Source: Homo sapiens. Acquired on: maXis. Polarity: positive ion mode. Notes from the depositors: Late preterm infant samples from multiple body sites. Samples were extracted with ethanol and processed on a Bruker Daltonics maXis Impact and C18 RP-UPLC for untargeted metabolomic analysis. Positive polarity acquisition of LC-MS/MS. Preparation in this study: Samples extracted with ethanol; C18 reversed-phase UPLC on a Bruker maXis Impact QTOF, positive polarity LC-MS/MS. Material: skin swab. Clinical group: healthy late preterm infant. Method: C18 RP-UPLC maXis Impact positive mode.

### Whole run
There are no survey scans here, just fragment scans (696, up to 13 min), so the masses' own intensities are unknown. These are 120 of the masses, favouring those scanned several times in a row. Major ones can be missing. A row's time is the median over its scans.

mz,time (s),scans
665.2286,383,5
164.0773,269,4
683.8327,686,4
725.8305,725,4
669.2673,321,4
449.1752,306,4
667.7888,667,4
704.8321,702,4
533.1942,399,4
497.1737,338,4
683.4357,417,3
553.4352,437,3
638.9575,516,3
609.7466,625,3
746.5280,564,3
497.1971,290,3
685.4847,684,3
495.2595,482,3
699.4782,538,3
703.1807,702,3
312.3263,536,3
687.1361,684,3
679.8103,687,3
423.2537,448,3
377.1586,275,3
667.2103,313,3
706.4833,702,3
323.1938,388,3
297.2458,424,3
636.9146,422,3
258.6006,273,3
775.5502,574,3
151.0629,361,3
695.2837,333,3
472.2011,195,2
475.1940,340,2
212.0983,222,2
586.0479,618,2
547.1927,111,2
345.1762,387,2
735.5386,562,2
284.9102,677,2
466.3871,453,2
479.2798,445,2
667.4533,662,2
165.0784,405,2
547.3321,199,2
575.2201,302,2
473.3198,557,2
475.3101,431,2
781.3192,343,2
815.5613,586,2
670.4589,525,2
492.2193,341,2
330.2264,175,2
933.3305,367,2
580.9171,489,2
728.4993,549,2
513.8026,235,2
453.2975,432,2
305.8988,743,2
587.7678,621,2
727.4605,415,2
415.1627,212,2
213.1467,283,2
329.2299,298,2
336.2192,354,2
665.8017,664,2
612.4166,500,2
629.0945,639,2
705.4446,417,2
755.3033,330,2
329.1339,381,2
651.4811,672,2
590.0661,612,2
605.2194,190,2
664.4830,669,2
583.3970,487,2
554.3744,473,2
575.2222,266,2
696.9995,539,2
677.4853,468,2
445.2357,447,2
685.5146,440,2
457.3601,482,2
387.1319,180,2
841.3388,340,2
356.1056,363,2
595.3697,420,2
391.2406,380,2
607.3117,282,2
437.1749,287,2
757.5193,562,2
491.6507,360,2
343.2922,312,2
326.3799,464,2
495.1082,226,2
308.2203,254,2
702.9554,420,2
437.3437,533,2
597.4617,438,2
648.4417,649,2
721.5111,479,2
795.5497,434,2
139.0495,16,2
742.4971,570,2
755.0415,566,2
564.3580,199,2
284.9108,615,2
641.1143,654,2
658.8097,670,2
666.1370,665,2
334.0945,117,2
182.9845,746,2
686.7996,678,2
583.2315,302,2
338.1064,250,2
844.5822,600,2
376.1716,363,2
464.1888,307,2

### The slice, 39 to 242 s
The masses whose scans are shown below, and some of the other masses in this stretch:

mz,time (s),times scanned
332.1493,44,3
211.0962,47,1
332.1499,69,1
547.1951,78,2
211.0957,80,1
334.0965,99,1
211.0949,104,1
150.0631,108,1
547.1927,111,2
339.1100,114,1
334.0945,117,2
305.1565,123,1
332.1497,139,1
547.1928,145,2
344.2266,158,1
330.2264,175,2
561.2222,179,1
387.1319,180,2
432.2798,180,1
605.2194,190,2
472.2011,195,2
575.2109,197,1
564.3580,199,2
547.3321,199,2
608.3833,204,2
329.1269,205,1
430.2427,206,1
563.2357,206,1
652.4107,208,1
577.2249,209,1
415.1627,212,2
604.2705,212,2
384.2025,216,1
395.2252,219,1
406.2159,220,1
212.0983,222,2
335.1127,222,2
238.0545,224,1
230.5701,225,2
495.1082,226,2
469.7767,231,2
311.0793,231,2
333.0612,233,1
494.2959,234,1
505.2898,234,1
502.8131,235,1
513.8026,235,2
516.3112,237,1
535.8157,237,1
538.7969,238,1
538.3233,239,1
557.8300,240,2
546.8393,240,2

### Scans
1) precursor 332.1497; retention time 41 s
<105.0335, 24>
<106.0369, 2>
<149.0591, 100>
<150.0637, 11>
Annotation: Diethylene glycol dibenzoate, O=C(OCCOCCOC(=O)c1ccccc1)c1ccccc1; C18H18O5, [M+NH4]+. No standard was run. Estimated probability 0.97. Class: Benzene and substituted derivatives.
Chance of each structure for C18H18O5 [M+NH4]+:
  0.97 Diethylene glycol dibenzoate, O=C(OCCOCCOC(=O)c1ccccc1)c1ccccc1
  0.03 other
Annotated peaks:
  105.0335: C7H5O+ benzoyl
  149.0591: C9H9O2+ (*CCOC(=O)c1ccccc1)

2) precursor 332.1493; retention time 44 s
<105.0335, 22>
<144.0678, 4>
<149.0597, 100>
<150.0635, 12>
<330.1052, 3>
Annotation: Diethylene glycol dibenzoate, O=C(OCCOCCOC(=O)c1ccccc1)c1ccccc1; C18H18O5, [M+NH4]+. No standard was run. Estimated probability 0.97. Class: Benzene and substituted derivatives.
Chance of each structure for C18H18O5 [M+NH4]+:
  0.97 Diethylene glycol dibenzoate, O=C(OCCOCCOC(=O)c1ccccc1)c1ccccc1
  0.03 other
Annotated peaks:
  105.0335: C7H5O+ benzoyl
  149.0597: C9H9O2+ (*CCOC(=O)c1ccccc1)

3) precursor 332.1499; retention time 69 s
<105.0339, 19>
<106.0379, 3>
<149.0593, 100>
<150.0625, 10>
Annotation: Diethylene glycol dibenzoate, O=C(OCCOCCOC(=O)c1ccccc1)c1ccccc1; C18H18O5, [M+NH4]+. No standard was run. Estimated probability 0.97.
Chance of each structure for C18H18O5 [M+NH4]+:
  0.97 Diethylene glycol dibenzoate, O=C(OCCOCCOC(=O)c1ccccc1)c1ccccc1
  0.03 other
Annotated peaks:
  105.0339: C7H5O+ benzoyl
  149.0593: C9H9O2+ (*CCOC(=O)c1ccccc1)

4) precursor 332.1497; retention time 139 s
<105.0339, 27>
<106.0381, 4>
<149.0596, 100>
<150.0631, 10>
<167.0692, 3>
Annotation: Diethylene glycol dibenzoate, O=C(OCCOCCOC(=O)c1ccccc1)c1ccccc1; C18H18O5, [M+NH4]+. No standard was run. Estimated probability 0.97.
Chance of each structure for C18H18O5 [M+NH4]+:
  0.97 Diethylene glycol dibenzoate, O=C(OCCOCCOC(=O)c1ccccc1)c1ccccc1
  0.03 other
Annotated peaks:
  105.0339: C7H5O+ benzoyl
  149.0596: C9H9O2+ (*CCOC(=O)c1ccccc1)

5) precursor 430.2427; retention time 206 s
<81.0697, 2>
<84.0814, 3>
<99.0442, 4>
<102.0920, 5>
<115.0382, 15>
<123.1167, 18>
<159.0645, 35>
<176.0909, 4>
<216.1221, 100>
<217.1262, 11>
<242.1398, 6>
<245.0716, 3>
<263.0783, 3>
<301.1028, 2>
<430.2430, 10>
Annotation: [M+H]+ of C21H35NO8, probably COC(=O)CCC(=O)OCCN1C(C)(C)CC(OC(=O)CCC(=O)OC)CC1(C)C. Estimated probability 0.78. Class: Carboxylic acids and derivatives.
Chance of each structure for C21H35NO8 [M+H]+:
  0.78 COC(=O)CCC(=O)OCCN1C(C)(C)CC(OC(=O)CCC(=O)OC)CC1(C)C
  0.22 other
Annotated peaks:
  99.0442: C5H7O2+
  102.0920: C5H12NO+
  115.0382: C5H7O3+ (*C(=O)CCC(=O)OC)
  123.1167: C9H15+
  159.0645: C7H11O4+ (*CCOC(=O)CCC(=O)OC)
  176.0909: C7H14NO4+
  216.1221: C10H18NO4+
  242.1398: C12H20NO4+
  430.2430: C21H36NO8+ (precursor)

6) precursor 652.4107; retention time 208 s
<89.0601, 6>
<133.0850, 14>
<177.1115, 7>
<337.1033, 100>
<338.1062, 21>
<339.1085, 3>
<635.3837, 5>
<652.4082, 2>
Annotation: Tentative composition C28H62NO15+.

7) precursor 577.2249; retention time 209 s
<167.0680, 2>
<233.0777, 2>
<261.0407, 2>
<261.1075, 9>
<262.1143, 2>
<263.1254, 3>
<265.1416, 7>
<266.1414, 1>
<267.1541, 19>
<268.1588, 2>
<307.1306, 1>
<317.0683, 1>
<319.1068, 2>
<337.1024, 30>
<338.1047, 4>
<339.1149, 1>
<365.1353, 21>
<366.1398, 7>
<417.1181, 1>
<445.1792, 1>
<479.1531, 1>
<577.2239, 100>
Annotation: [M+Na]+ of C27H38O12; a weak lead is Ssioriside, COc1cc(CC(CO)C(COC2OCC(O)C(O)C2O)Cc2cc(OC)c(O)c(OC)c2)cc(OC)c1O or something close to it. This ion alone may not settle the call. Estimated probability 0.51.
Annotated peaks:
  167.0680: C7H12NaO3+
  233.0777: C11H14NaO4+
  261.0407: C13H9O6+
  261.1075: C13H18NaO4+
  267.1541: C13H24NaO4+
  337.1024: C18H18NaO5+
  365.1353: C20H22NaO5+
  577.2239: C27H38NaO12+ (precursor)

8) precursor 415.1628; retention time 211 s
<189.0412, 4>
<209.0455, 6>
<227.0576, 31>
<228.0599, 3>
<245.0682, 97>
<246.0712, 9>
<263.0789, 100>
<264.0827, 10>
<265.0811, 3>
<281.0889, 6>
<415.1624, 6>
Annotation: Tentative composition C19H27O10+. Possibly formed in the source. Estimated probability 0.53.
Annotated peaks:
  189.0412: C7H9O6+
  209.0455: C10H9O5+
  227.0576: C10H11O6+
  245.0682: C10H13O7+
  263.0789: C10H15O8+
  281.0889: C10H17O9+
  415.1624: C19H27O10+ (precursor)

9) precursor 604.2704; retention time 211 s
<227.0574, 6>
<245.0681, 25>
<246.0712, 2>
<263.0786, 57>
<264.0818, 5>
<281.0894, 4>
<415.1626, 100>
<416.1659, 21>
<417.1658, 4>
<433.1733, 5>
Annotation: C30H39N5NaO7+; most likely C30H39N5O7 as [M+Na]+. No structure assigned. This ion alone may not settle the call. Estimated probability 0.73.

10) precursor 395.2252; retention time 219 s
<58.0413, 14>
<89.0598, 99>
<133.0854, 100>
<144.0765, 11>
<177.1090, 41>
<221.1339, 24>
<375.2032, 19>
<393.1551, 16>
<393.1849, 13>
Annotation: Likely magnesium adduct ion: MgC18H33N3O5+. Estimated probability 0.52.

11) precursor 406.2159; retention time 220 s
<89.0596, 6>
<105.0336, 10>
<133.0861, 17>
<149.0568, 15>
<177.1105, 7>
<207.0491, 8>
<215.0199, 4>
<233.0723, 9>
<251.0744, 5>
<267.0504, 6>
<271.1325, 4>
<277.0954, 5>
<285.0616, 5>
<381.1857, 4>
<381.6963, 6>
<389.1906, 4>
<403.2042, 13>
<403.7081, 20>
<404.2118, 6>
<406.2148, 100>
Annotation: Neutral losses: NH3 to 389.1906. Small ions: 89.0596 C4H9O2+. No formula scored well. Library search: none.

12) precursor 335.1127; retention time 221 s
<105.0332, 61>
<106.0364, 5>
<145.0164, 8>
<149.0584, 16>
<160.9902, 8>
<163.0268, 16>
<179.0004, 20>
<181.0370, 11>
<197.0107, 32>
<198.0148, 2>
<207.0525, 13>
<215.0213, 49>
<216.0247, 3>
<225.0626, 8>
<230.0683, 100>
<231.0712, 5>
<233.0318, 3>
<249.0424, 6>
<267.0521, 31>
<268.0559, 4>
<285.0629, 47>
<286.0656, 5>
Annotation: Reads as metal adduct ion. Estimated probability 0.52.

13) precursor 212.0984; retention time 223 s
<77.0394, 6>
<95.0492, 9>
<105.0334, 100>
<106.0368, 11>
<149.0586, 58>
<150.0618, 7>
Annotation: Tentatively 2-(2-Hydroxyethoxy)ethyl benzoate, O=C(OCCOCCO)c1ccccc1 (C11H14O4, [M+H]+). The selected precursor is its M+1 isotope peak. Estimated probability 0.65.

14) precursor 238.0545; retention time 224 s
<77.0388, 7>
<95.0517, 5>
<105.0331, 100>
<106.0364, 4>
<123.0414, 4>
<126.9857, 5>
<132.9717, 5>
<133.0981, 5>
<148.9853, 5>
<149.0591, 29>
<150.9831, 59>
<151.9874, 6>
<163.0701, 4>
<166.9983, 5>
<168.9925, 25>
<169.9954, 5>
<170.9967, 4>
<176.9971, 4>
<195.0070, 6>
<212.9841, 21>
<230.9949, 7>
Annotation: Likely iron adduct ion: FeC7H20NO2S+. Estimated probability 0.82.

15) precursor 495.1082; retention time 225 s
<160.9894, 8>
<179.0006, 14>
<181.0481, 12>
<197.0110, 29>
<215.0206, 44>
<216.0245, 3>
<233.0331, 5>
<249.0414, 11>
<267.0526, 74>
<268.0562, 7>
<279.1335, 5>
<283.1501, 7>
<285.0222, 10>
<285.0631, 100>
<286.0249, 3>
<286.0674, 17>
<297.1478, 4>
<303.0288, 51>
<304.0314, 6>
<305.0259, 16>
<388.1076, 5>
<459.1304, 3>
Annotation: Ranked ion formulas (unconfirmed): C21H23N2O10S+, score 0.22. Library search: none.

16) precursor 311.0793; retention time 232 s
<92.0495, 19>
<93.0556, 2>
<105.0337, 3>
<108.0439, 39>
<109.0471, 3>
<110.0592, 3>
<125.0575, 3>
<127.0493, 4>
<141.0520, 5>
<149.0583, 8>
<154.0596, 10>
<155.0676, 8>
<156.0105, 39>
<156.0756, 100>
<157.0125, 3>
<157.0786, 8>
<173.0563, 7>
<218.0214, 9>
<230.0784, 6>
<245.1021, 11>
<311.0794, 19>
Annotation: [M+H]+ of C12H14N4O4S, probably Sulfadimethoxine, COc1cc(NS(=O)(=O)c2ccc(N)cc2)nc(OC)n1. Estimated probability 0.78.
Chance of each structure for C12H14N4O4S [M+H]+:
  0.78 Sulfadimethoxine, COc1cc(NS(=O)(=O)c2ccc(N)cc2)nc(OC)n1
  0.09 sulphamoprine, COc1cc(OC)nc(NS(=O)(=O)c2ccc(N)cc2)n1
  0.05 Sulfadoxine, COc1ncnc(NS(=O)(=O)c2ccc(N)cc2)c1OC
  0.08 other
Annotated peaks:
  92.0495: C6H6N+ (*c1ccc(N)cc1)
  108.0439: C6H6NO+
  127.0493: C5H7N2O2+
  154.0596: C6H8N3O2+ (*Nc1cc(OC)nc(OC)n1)
  156.0756: C6H10N3O2+ (*Nc1cc(OC)nc(OC)n1)
  173.0563: C6H9N2O4+
  245.1021: C12H13N4O2+ loss of H2O2S
  311.0794: C12H15N4O4S+ (precursor)

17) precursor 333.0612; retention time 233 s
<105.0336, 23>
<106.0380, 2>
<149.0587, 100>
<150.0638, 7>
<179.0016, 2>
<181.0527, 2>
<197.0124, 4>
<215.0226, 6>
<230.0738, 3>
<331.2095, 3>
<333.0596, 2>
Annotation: Appears at about the same time as scan 16, and together they fit one molecule, C12H14N4O4S, as [M+H]+ there and [M+Na]+ here. [M+Na]+ of C12H14N4O4S, probably Sulfadimethoxine, COc1cc(NS(=O)(=O)c2ccc(N)cc2)nc(OC)n1. This ion alone may not settle the call. Estimated probability 0.73.
Annotated peaks:
  105.0336: C7H5O+
  333.0596: C12H14N4NaO4S+ (precursor)

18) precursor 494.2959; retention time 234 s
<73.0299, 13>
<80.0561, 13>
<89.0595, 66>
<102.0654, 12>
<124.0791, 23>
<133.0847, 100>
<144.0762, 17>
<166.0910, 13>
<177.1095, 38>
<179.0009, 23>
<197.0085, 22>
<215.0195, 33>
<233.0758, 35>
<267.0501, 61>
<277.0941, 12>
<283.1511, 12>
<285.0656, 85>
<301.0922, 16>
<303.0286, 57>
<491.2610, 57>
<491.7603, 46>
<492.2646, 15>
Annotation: Small ions: 89.0595 C4H9O2+, 73.0299 C3H5O2+. No formula scored well. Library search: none.

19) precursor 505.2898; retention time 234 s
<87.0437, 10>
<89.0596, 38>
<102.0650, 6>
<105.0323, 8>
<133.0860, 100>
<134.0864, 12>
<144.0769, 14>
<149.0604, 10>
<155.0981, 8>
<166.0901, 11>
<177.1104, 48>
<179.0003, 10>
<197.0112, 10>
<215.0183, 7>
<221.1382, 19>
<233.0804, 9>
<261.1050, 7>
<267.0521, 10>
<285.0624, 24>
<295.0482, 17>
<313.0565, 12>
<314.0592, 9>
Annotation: Small ions: 89.0596 C4H9O2+, 87.0437 C4H7O2+. No formula scored well. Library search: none.

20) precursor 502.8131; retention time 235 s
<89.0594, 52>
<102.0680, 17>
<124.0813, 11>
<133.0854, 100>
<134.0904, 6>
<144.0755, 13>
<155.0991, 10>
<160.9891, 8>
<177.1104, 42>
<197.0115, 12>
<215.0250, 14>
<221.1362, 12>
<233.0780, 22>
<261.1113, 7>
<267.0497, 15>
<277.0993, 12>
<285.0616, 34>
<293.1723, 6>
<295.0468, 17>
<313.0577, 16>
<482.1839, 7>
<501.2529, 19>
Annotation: Small ions: 89.0594 C4H9O2+. No formula scored well. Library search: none.

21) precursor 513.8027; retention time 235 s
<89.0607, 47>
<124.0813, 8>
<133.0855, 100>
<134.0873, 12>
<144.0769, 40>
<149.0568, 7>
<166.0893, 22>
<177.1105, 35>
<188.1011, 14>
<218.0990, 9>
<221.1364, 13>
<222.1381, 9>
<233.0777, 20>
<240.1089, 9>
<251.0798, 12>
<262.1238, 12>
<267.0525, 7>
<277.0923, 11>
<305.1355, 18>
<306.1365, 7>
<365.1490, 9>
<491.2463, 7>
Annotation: Small ions: 89.0607 C4H9O2+. No formula scored well. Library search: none.

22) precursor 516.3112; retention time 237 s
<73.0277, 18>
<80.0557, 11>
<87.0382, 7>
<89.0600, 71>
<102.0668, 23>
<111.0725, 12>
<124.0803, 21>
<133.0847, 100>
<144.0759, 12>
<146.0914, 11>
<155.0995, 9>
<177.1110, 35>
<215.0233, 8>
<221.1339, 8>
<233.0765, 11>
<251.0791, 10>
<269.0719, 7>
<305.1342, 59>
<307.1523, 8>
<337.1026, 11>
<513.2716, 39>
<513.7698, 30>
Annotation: Tentative composition C26H46NO9+. A better scan would help confirm this. Estimated probability 0.69.
Annotated peaks:
  73.0277: C3H5O2+
  89.0600: C4H9O2+
  133.0847: C6H13O3+
  177.1110: C8H17O4+
  221.1339: C17H17+

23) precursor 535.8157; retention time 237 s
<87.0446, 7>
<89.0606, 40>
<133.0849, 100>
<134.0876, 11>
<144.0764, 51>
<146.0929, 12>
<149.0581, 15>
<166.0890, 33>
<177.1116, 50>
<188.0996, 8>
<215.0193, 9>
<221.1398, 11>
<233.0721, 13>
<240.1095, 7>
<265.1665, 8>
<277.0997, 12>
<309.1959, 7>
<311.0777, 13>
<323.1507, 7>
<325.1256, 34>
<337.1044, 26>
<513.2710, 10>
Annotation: Small ions: 89.0606 C4H9O2+, 87.0446 C4H7O2+. No formula scored well. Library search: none.

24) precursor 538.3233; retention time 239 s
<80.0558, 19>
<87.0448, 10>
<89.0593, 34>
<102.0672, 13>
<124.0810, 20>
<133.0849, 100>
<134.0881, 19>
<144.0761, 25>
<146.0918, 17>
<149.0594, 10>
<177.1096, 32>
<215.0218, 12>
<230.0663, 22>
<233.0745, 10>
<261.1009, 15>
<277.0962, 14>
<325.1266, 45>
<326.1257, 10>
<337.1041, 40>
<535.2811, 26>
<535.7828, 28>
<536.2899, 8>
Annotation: Small ions: 89.0593 C4H9O2+, 87.0448 C4H7O2+. No formula scored well. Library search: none.

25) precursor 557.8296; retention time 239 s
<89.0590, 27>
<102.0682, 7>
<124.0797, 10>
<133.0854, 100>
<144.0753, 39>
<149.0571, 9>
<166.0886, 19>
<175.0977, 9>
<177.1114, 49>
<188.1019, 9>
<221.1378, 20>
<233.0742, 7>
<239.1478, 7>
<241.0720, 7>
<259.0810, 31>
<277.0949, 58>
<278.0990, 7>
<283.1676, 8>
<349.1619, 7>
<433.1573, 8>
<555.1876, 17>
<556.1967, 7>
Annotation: Small ions: 144.0753 C5H10N3O2+, 89.0590 C4H9O2+. No formula scored well. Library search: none.

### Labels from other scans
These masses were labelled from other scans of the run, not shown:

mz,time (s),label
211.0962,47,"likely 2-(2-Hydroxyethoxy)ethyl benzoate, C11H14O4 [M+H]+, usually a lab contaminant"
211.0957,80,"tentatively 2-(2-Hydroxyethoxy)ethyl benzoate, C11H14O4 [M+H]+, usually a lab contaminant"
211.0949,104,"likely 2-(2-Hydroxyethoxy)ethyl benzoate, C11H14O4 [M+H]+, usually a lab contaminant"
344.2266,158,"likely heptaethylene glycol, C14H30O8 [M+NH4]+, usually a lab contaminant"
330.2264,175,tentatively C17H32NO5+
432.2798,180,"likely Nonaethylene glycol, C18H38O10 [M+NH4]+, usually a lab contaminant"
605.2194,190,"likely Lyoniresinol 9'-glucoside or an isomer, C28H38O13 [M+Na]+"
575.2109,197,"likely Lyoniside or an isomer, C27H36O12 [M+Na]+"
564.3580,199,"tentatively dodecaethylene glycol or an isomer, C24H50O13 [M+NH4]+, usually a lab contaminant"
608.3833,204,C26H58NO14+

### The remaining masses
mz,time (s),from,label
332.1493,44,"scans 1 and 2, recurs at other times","Diethylene glycol dibenzoate, C18H18O5 [M+NH4]+, usually a lab contaminant (perhaps background, or a peak's tail)"
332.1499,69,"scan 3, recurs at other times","Diethylene glycol dibenzoate, C18H18O5 [M+NH4]+, usually a lab contaminant (perhaps background, or a peak's tail)"
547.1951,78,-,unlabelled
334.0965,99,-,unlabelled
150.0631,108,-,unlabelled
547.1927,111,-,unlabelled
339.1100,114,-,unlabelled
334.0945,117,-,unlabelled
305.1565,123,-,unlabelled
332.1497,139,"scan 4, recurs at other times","Diethylene glycol dibenzoate, C18H18O5 [M+NH4]+, usually a lab contaminant (perhaps background, or a peak's tail)"
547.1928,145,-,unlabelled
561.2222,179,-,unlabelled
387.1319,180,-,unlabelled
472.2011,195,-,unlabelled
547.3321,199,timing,"probably [M+H]+ of the molecule that gives 564.3580 (tentatively dodecaethylene glycol or an isomer), usually a lab contaminant"
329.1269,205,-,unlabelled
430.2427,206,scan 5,"likely COC(=O)CCC(=O)OCCN1C(C)(C)CC(OC(=O)CCC(=O)OC)CC1(C)C, C21H35NO8 [M+H]+, usually a lab contaminant"
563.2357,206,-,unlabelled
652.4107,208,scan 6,tentatively C28H62NO15+
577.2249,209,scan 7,"tentatively Ssioriside or an isomer, C27H38O12 [M+Na]+"
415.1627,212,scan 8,tentatively C19H27O10+
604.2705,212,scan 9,probably C30H39N5O7 [M+Na]+
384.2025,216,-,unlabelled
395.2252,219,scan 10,probably a magnesium adduct ion
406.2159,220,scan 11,unlabelled
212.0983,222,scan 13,perhaps an isotope peak of C11H15O4+
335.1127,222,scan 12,probably a metal adduct ion
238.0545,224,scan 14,probably an iron adduct ion
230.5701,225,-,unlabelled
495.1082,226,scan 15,unlabelled
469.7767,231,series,"likely a PEG-type polymer or detergent, one of a series 44.026 Da apart in neutral mass"
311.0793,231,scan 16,"likely Sulfadimethoxine, C12H14N4O4S [M+H]+, often an added standard"
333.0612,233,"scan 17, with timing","probably [M+Na]+ of the molecule that gives 311.0793 (likely Sulfadimethoxine), often an added standard"
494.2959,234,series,"likely a PEG-type polymer or detergent, one of a series 44.026 Da apart in neutral mass"
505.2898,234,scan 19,unlabelled
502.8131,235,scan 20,unlabelled
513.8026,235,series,"likely a PEG-type polymer or detergent, one of a series 44.026 Da apart in neutral mass"
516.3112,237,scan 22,"tentatively C26H46NO9+, in a PEG-type series, so probably a contaminant"
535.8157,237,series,"likely a PEG-type polymer or detergent, one of a series 44.026 Da apart in neutral mass"
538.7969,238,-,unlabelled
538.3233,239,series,"likely a PEG-type polymer or detergent, one of a series 44.026 Da apart in neutral mass"
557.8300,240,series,"likely a PEG-type polymer or detergent, one of a series 44.026 Da apart in neutral mass"
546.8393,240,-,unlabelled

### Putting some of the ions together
- At 199 s, 2 masses probably come from one molecule, tentatively dodecaethylene glycol or an isomer (C24H50O13), usually a lab contaminant: 564.3580 [M+NH4]+ and 547.3321 [M+H]+.
- At 231 s, 2 masses probably come from one molecule, likely Sulfadimethoxine (C12H14N4O4S), often an added standard: 311.0793 [M+H]+ and 333.0612 [M+Na]+.